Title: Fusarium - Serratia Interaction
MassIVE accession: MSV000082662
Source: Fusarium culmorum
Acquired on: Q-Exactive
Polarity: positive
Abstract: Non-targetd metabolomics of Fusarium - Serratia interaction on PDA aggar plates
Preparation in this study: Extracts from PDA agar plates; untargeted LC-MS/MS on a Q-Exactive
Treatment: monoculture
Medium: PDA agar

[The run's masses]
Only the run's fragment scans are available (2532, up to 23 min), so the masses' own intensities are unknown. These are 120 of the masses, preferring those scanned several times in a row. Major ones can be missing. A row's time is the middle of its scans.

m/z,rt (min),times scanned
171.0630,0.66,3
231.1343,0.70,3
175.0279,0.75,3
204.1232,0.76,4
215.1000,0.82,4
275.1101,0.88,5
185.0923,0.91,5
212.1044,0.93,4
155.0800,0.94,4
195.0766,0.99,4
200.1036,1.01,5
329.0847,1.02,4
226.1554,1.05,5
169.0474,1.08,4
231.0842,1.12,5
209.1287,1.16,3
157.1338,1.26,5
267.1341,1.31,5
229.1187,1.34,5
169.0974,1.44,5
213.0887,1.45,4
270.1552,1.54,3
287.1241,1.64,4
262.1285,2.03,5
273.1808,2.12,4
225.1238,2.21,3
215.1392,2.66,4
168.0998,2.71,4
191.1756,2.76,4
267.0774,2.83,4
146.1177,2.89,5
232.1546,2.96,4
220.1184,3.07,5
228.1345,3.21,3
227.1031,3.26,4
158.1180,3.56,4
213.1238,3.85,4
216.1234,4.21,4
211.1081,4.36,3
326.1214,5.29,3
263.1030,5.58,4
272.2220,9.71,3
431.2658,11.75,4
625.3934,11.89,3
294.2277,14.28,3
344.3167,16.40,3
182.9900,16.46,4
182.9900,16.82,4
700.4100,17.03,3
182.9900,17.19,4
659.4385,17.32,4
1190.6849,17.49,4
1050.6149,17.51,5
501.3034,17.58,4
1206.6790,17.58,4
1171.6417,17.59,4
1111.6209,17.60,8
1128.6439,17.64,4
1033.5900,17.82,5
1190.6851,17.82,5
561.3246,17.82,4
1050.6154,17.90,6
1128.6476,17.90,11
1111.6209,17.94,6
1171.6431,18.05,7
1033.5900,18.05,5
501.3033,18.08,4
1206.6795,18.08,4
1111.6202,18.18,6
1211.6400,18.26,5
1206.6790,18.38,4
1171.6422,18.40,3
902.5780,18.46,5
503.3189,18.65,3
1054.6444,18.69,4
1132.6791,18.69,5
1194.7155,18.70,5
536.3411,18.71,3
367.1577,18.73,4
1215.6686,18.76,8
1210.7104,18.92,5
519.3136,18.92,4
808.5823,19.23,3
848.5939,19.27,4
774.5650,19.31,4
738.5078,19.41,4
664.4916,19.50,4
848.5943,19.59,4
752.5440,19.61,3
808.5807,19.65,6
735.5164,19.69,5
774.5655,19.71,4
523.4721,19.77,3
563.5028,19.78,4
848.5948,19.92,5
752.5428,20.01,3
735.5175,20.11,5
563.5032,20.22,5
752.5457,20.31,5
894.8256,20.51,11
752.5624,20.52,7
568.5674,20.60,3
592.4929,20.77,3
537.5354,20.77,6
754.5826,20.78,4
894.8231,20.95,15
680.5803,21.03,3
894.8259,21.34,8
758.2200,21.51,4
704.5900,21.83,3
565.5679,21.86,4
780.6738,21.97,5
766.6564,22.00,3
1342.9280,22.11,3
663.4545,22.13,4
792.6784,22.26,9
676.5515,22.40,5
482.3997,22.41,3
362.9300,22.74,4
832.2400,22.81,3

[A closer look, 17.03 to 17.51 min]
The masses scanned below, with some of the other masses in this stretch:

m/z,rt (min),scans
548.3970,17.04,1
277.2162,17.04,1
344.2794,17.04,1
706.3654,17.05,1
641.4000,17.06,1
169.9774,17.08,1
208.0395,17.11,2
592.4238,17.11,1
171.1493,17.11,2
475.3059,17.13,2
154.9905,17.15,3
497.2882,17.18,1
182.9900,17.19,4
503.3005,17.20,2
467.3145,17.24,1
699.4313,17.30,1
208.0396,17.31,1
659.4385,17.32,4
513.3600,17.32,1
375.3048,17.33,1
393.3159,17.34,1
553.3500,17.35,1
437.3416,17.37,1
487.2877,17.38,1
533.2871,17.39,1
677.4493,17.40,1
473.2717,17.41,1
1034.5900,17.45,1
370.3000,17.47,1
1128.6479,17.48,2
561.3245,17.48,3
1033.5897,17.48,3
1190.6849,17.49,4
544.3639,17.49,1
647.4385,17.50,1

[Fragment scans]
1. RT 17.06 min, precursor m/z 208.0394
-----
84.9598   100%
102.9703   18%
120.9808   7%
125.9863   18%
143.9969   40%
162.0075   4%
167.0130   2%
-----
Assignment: Likely calcium adduct ion: CaC7H10N3O2+.

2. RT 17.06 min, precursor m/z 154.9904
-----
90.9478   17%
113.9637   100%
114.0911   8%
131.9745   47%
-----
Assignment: Likely inorganic or metal-containing ion.

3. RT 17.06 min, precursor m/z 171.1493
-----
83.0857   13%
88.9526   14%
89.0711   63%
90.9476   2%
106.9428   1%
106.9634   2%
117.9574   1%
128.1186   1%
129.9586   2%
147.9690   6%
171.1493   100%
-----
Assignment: Ion C9H19N2O+, likely [M+H]+ of C9H18N2O; structure open.
Fragment ions:
- 171.1493: C9H19N2O+ precursor
- 89.0711: C3H9N2O+ (loss of C6H10)
- 83.0857: C6H11+ (loss of C3H8N2O)

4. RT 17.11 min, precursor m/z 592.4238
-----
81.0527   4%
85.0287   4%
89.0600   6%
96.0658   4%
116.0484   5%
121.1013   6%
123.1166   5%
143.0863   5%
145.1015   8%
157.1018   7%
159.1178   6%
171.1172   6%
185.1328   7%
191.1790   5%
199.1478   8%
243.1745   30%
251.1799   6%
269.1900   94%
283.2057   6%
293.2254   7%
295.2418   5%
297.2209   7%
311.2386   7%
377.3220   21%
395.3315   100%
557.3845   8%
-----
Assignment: Fragments with one fitting formula: 171.1172 C13H15+, 157.1018 C12H13+, 145.1015 C11H13+, 123.1166 C9H15+, 121.1013 C9H13+, 89.0600 C4H9O2+.

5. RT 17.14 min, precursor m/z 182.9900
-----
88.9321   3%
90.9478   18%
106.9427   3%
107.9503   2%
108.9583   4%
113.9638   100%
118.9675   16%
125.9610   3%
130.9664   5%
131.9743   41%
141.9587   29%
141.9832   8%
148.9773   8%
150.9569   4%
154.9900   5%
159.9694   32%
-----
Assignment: Likely inorganic or metal-containing ion.

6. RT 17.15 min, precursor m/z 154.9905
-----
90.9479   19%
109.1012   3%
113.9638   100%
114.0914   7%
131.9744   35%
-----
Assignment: Likely inorganic or metal-containing ion.

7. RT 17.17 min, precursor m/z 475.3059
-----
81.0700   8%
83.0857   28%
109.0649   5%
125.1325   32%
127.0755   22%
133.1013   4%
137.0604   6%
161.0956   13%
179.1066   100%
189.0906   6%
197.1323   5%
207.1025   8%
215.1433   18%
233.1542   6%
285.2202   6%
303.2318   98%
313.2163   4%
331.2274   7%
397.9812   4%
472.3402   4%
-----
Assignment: Ion formula C28H43O6+; adduct and structure open. Likely class: Prenol lipids.
Fragment ions:
- 331.2274: C21H31O3+
- 313.2163: C21H29O2+
- 303.2318: C20H31O2+
- 233.1542: C15H21O2+
- 215.1433: C15H19O+
- 207.1025: C12H15O3+
- 197.1323: C15H17+
- 189.0906: C12H13O2+
- 179.1066: C11H15O2+
- 161.0956: C11H13O+
- 137.0604: C8H9O2+
- 133.1013: C10H13+
- 127.0755: C7H11O2+
- 125.1325: C9H17+
- 109.0649: C7H9O+
- 83.0857: C6H11+
- 81.0700: C6H9+

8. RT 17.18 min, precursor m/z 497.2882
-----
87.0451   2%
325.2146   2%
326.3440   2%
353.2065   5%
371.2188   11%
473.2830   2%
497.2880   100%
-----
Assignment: Ion C28H42NaO6+, likely [M+Na]+ of C28H42O6; structure open. A better scan would help confirm this.
Fragment ions:
- 497.2880: C28H42NaO6+ precursor
- 371.2188: C21H32NaO4+
- 325.2146: C20H30NaO2+

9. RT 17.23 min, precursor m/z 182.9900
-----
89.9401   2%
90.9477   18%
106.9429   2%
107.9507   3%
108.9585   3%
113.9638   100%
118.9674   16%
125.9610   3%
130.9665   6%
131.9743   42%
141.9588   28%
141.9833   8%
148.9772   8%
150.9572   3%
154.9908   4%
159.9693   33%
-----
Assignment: Likely inorganic or metal-containing ion.

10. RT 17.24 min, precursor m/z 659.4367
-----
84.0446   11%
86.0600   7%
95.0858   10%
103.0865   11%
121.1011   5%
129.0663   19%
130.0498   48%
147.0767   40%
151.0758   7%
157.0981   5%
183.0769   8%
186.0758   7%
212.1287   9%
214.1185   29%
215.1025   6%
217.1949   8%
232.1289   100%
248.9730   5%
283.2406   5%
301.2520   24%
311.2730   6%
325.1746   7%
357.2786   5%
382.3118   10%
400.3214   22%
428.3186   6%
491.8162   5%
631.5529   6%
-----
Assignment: [M+H]+ of C36H58N4O7; a weak lead is Fusaristatin A, C=C1NC(=O)C(C)C(CCC(C)C(=O)C=CC(C)=CCCC(C)CCCCCC)OC(=O)C(CCC(N)=O)NC(=O)C(C)CNC1=O or something close to it.
Fragment ions:
- 400.3214: C26H42NO2+
- 382.3118: C26H40NO+
- 357.2786: C24H37O2+
- 311.2730: C23H35+
- 301.2520: C21H33O+
- 232.1289: C9H18N3O4+
- 217.1949: C16H25+
- 215.1025: C9H15N2O4+
- 214.1185: C9H16N3O3+
- 212.1287: C11H18NO3+
- 186.0758: C8H12NO4+
- 183.0769: C8H11N2O3+
- 157.0981: C7H13N2O2+
- 151.0758: C9H11O2+
- 147.0767: C5H11N2O3+
- 130.0498: C5H8NO3+
- 129.0663: C5H9N2O2+
- 121.1011: C9H13+
- 103.0865: C4H11N2O+
- 95.0858: C7H11+
- 86.0600: C4H8NO+
- 84.0446: C4H6NO+
Candidates for C36H58N4O7 [M+H]+, with the chance of each:
- Fusaristatin A, C=C1NC(=O)C(C)C(CCC(C)C(=O)C=CC(C)=CCCC(C)CCCCCC)OC(=O)C(CCC(N)=O)NC(=O)C(C)CNC1=O (0.21)
- not listed (0.79)

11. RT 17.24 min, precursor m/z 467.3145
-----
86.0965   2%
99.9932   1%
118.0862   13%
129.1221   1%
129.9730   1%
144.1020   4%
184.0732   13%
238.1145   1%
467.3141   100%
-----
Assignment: Fragments with one fitting formula: 144.1020 C7H14NO2+, 118.0862 C5H12NO2+, 86.0965 C5H12N+.

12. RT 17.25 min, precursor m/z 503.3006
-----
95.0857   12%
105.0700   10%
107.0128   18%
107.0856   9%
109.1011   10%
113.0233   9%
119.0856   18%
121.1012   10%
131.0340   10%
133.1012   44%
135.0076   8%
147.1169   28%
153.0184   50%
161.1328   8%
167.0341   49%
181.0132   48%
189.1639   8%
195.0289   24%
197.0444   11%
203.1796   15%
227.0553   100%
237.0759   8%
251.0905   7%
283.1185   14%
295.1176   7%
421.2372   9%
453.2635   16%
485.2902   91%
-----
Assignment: Ion formula C29H43O7+; adduct and structure open.
Fragment ions:
- 485.2902: C29H41O6+ (loss of H2O)
- 453.2635: C28H37O5+
- 421.2372: C27H33O4+
- 295.1176: C15H19O6+
- 283.1185: C14H19O6+
- 237.0759: C12H13O5+
- 227.0553: C10H11O6+
- 203.1796: C15H23+
- 197.0444: C9H9O5+
- 195.0289: C9H7O5+
- 189.1639: C14H21+
- 181.0132: C8H5O5+
- 167.0341: C8H7O4+
- 161.1328: C12H17+
- 153.0184: C7H5O4+
- 147.1169: C11H15+
- 133.1012: C10H13+
- 131.0340: C5H7O4+
- 121.1012: C9H13+
- 119.0856: C9H11+
- 113.0233: C5H5O3+
- 109.1011: C8H13+
- 107.0856: C8H11+
- 105.0700: C8H9+
- 95.0857: C7H11+

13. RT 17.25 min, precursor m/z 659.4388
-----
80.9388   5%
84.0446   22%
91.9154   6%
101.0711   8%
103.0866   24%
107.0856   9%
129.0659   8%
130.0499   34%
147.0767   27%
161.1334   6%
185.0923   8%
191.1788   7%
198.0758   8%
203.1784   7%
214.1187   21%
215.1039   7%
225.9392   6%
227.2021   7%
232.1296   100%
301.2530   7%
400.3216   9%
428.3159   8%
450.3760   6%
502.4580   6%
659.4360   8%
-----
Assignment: Ion C36H59N4O7+, likely [M+H]+ of C36H58N4O7; structure open.
Fragment ions:
- 659.4360: C36H59N4O7+ precursor
- 428.3159: C27H42NO3+
- 400.3216: C26H42NO2+
- 301.2530: C21H33O+
- 232.1296: C9H18N3O4+
- 214.1187: C9H16N3O3+
- 198.0758: C9H12NO4+
- 191.1788: C14H23+
- 185.0923: C8H13N2O3+
- 161.1334: C12H17+
- 147.0767: C5H11N2O3+
- 130.0499: C5H8NO3+
- 129.0659: C5H9N2O2+
- 107.0856: C8H11+
- 103.0866: C4H11N2O+
- 101.0711: C4H9N2O+
- 84.0446: C4H6NO+
Candidates for C36H58N4O7 [M+H]+, with the chance of each:
- Fusaristatin A, C=C1NC(=O)C(C)C(CCC(C)C(=O)C=CC(C)=CCCC(C)CCCCCC)OC(=O)C(CCC(N)=O)NC(=O)C(C)CNC1=O (0.20)
- not listed (0.80)

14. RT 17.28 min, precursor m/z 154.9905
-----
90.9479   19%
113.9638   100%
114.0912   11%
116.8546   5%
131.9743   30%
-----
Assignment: Likely inorganic or metal-containing ion.

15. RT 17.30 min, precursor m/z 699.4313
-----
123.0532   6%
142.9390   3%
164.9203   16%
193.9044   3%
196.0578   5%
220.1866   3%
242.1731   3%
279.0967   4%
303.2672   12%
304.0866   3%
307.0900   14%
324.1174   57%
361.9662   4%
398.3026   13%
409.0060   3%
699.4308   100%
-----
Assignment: Best ion formula, uncertain: C36H60N4NaO8+. This ion alone may not settle the call.
Fragment ions:
- 699.4308: C36H60N4NaO8+ precursor
- 324.1174: C12H19N3NaO6+
- 307.0900: C12H16N2NaO6+
- 279.0967: C13H15N2O5+
- 242.1731: C11H25NNaO3+
- 196.0578: C7H11NNaO4+
- 123.0532: C4H8N2NaO+

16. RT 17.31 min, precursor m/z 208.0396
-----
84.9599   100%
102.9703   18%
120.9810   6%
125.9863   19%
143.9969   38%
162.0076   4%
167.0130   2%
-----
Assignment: Likely calcium adduct ion: CaC7H10N3O2+.

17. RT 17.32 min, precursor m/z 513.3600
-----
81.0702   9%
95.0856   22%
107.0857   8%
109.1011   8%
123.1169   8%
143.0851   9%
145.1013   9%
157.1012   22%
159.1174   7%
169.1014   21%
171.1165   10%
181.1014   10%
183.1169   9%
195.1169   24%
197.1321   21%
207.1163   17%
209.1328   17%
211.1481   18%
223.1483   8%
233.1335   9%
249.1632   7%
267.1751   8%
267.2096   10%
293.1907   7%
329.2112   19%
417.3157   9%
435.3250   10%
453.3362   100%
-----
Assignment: Ion formula C32H49O5+; adduct and structure open.
Fragment ions:
- 453.3362: C30H45O3+ (loss of C2H4O2)
- 435.3250: C30H43O2+ (loss of C2H6O3)
- 417.3157: C30H41O+
- 329.2112: C21H29O3+
- 293.1907: C21H25O+
- 267.1751: C19H23O+
- 249.1632: C19H21+
- 233.1335: C18H17+
- 223.1483: C17H19+
- 211.1481: C16H19+
- 209.1328: C16H17+
- 207.1163: C16H15+
- 197.1321: C15H17+
- 195.1169: C15H15+
- 183.1169: C14H15+
- 181.1014: C14H13+
- 171.1165: C13H15+
- 169.1014: C13H13+
- 159.1174: C12H15+
- 157.1012: C12H13+
- 145.1013: C11H13+
- 143.0851: C11H11+
- 123.1169: C9H15+
- 109.1011: C8H13+
- 107.0857: C8H11+
- 95.0856: C7H11+
- 81.0702: C6H9+

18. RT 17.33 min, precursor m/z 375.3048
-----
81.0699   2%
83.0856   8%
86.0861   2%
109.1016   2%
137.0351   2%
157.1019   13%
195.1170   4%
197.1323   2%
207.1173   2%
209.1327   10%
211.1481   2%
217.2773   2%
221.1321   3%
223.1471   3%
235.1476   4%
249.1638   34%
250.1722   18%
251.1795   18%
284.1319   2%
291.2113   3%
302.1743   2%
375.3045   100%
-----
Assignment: Ion formula C28H39+; adduct and structure open.
Fragment ions:
- 375.3045: C28H39+ precursor
- 291.2113: C22H27+ (loss of C6H12)
- 251.1795: C19H23+
- 250.1722: C19H22+•
- 249.1638: C19H21+
- 235.1476: C18H19+
- 221.1321: C17H17+
- 211.1481: C16H19+
- 209.1327: C16H17+
- 207.1173: C16H15+
- 197.1323: C15H17+
- 195.1170: C15H15+
- 157.1019: C12H13+
- 109.1016: C8H13+
- 83.0856: C6H11+
- 81.0699: C6H9+

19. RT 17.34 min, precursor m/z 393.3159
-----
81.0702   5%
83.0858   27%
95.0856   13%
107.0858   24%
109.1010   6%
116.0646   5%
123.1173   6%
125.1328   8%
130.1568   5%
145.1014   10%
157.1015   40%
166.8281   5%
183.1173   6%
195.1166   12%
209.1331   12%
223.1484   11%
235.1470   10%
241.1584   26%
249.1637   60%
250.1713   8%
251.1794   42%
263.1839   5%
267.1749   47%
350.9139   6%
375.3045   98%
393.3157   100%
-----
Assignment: Ion formula C28H41O+; adduct and structure open.
Fragment ions:
- 393.3157: C28H41O+ precursor
- 375.3045: C28H39+ (loss of H2O)
- 267.1749: C19H23O+
- 251.1794: C19H23+
- 249.1637: C19H21+
- 241.1584: C17H21O+
- 223.1484: C17H19+
- 209.1331: C16H17+
- 195.1166: C15H15+
- 183.1173: C14H15+
- 157.1015: C12H13+
- 145.1014: C11H13+
- 125.1328: C9H17+
- 123.1173: C9H15+
- 109.1010: C8H13+
- 107.0858: C8H11+
- 95.0856: C7H11+
- 83.0858: C6H11+
- 81.0702: C6H9+

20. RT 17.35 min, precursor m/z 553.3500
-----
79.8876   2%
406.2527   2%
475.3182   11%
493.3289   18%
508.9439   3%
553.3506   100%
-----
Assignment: Ion formula C32H50NaO6+; adduct and structure open.
Fragment ions:
- 553.3506: C32H50NaO6+ precursor
- 493.3289: C30H46NaO4+ (loss of C2H4O2)
- 475.3182: C30H44NaO3+ (loss of C2H6O3)
Candidates for C32H50O6 [M+Na]+, with the chance of each:
- CC(=O)OC1CC2C(C)(C)C(O)CCC2(C)C2CCC34CC3(CCC4C3(C)CC(C4OC4(C)C)OC3O)C12 (0.35)
- CC(=O)OC(CC(C)C1=C2CC(O)C3C4(C)CCC(=O)C(C)(C)C4CCC3(C)C2(C)CC1O)C1OC1(C)C (0.11)
- CC(=O)OC(CC(C)C12CCC3(C)C4(C)CCC5C(C)(C)C(=O)CCC5(C)C4C(O)CC13O2)C1OC1(C)C (0.10)
- not listed (0.44)

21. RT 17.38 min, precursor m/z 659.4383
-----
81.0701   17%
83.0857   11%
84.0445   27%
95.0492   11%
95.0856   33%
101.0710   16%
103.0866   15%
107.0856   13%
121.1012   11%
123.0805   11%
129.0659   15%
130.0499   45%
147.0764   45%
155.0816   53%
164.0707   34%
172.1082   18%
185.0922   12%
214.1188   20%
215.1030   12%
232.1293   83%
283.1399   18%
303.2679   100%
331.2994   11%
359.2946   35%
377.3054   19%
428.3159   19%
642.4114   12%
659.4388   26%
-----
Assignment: [M+H]+ of C36H58N4O7; a weak lead is Fusaristatin A, C=C1NC(=O)C(C)C(CCC(C)C(=O)C=CC(C)=CCCC(C)CCCCCC)OC(=O)C(CCC(N)=O)NC(=O)C(C)CNC1=O or something close to it.
Fragment ions:
- 659.4388: C36H59N4O7+ precursor
- 642.4114: C36H56N3O7+ (loss of NH3)
- 428.3159: C27H42NO3+
- 377.3054: C24H41O3+
- 359.2946: C24H39O2+
- 331.2994: C23H39O+
- 303.2679: C21H35O+
- 283.1399: C12H19N4O4+
- 232.1293: C9H18N3O4+
- 215.1030: C9H15N2O4+
- 214.1188: C9H16N3O3+
- 185.0922: C8H13N2O3+
- 172.1082: C7H14N3O2+
- 164.0707: C9H10NO2+
- 155.0816: C7H11N2O2+
- 147.0764: C5H11N2O3+
- 130.0499: C5H8NO3+
- 129.0659: C5H9N2O2+
- 123.0805: C8H11O+
- 121.1012: C9H13+
- 107.0856: C8H11+
- 103.0866: C4H11N2O+
- 101.0710: C4H9N2O+
- 95.0856: C7H11+
- 95.0492: C6H7O+
- 84.0445: C4H6NO+
- 83.0857: C6H11+
- 81.0701: C6H9+

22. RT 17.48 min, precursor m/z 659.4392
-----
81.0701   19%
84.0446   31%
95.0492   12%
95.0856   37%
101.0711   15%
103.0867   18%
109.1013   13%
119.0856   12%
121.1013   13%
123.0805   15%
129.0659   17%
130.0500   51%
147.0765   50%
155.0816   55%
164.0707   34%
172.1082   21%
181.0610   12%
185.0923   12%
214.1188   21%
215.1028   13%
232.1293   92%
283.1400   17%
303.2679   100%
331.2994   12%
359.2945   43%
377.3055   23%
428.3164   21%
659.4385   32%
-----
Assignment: [M+H]+ of C36H58N4O7; a weak lead is Fusaristatin A, C=C1NC(=O)C(C)C(CCC(C)C(=O)C=CC(C)=CCCC(C)CCCCCC)OC(=O)C(CCC(N)=O)NC(=O)C(C)CNC1=O or something close to it.
Fragment ions:
- 659.4385: C36H59N4O7+ precursor
- 428.3164: C27H42NO3+
- 377.3055: C24H41O3+
- 359.2945: C24H39O2+
- 331.2994: C23H39O+
- 303.2679: C21H35O+
- 283.1400: C12H19N4O4+
- 232.1293: C9H18N3O4+
- 215.1028: C9H15N2O4+
- 214.1188: C9H16N3O3+
- 185.0923: C8H13N2O3+
- 181.0610: C8H9N2O3+
- 172.1082: C7H14N3O2+
- 164.0707: C9H10NO2+
- 155.0816: C7H11N2O2+
- 147.0765: C5H11N2O3+
- 130.0500: C5H8NO3+
- 129.0659: C5H9N2O2+
- 123.0805: C8H11O+
- 121.1013: C9H13+
- 119.0856: C9H11+
- 109.1013: C8H13+
- 103.0867: C4H11N2O+
- 101.0711: C4H9N2O+
- 95.0856: C7H11+
- 95.0492: C6H7O+
- 84.0446: C4H6NO+
- 81.0701: C6H9+

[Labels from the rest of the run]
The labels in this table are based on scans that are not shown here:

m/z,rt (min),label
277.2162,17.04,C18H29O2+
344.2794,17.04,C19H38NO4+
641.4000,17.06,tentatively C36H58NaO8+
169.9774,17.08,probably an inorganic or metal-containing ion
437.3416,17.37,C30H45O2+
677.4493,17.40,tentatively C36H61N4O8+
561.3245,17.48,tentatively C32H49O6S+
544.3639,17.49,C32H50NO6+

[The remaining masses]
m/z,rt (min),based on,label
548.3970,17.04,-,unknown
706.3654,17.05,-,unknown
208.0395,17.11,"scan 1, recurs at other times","probably a calcium adduct ion (perhaps background, or a peak's tail)"
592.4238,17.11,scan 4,unknown
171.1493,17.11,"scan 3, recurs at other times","probably C9H18N2O [M+H]+ (perhaps background, or a peak's tail)"
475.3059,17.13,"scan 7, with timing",probably [M+H]+ of the molecule that gives 497.2882 (C28H42O6)
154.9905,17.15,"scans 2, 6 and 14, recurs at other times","probably an inorganic or metal-containing ion (perhaps background, or a peak's tail)"
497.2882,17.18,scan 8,probably C28H42O6 [M+Na]+
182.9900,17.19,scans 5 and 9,probably an inorganic or metal-containing ion
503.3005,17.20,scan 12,C29H43O7+
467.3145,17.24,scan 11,unknown
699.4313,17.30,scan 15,tentatively C36H60N4NaO8+
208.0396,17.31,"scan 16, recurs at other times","probably a calcium adduct ion (perhaps background, or a peak's tail)"
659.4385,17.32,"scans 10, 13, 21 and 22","tentatively Fusaristatin A or an isomer, C36H58N4O7 [M+H]+"
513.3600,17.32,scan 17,C32H49O5+
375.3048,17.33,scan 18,C28H39+
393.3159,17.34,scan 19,C28H41O+
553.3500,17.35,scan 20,C32H50NaO6+
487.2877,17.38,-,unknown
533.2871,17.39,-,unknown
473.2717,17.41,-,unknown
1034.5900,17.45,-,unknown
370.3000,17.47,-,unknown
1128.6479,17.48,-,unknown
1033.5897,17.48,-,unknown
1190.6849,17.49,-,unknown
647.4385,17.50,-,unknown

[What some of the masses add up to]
- At 17.18 min, 2 masses probably come from one molecule, C28H42O6: 497.2882 [M+Na]+ and 475.3059 [M+H]+.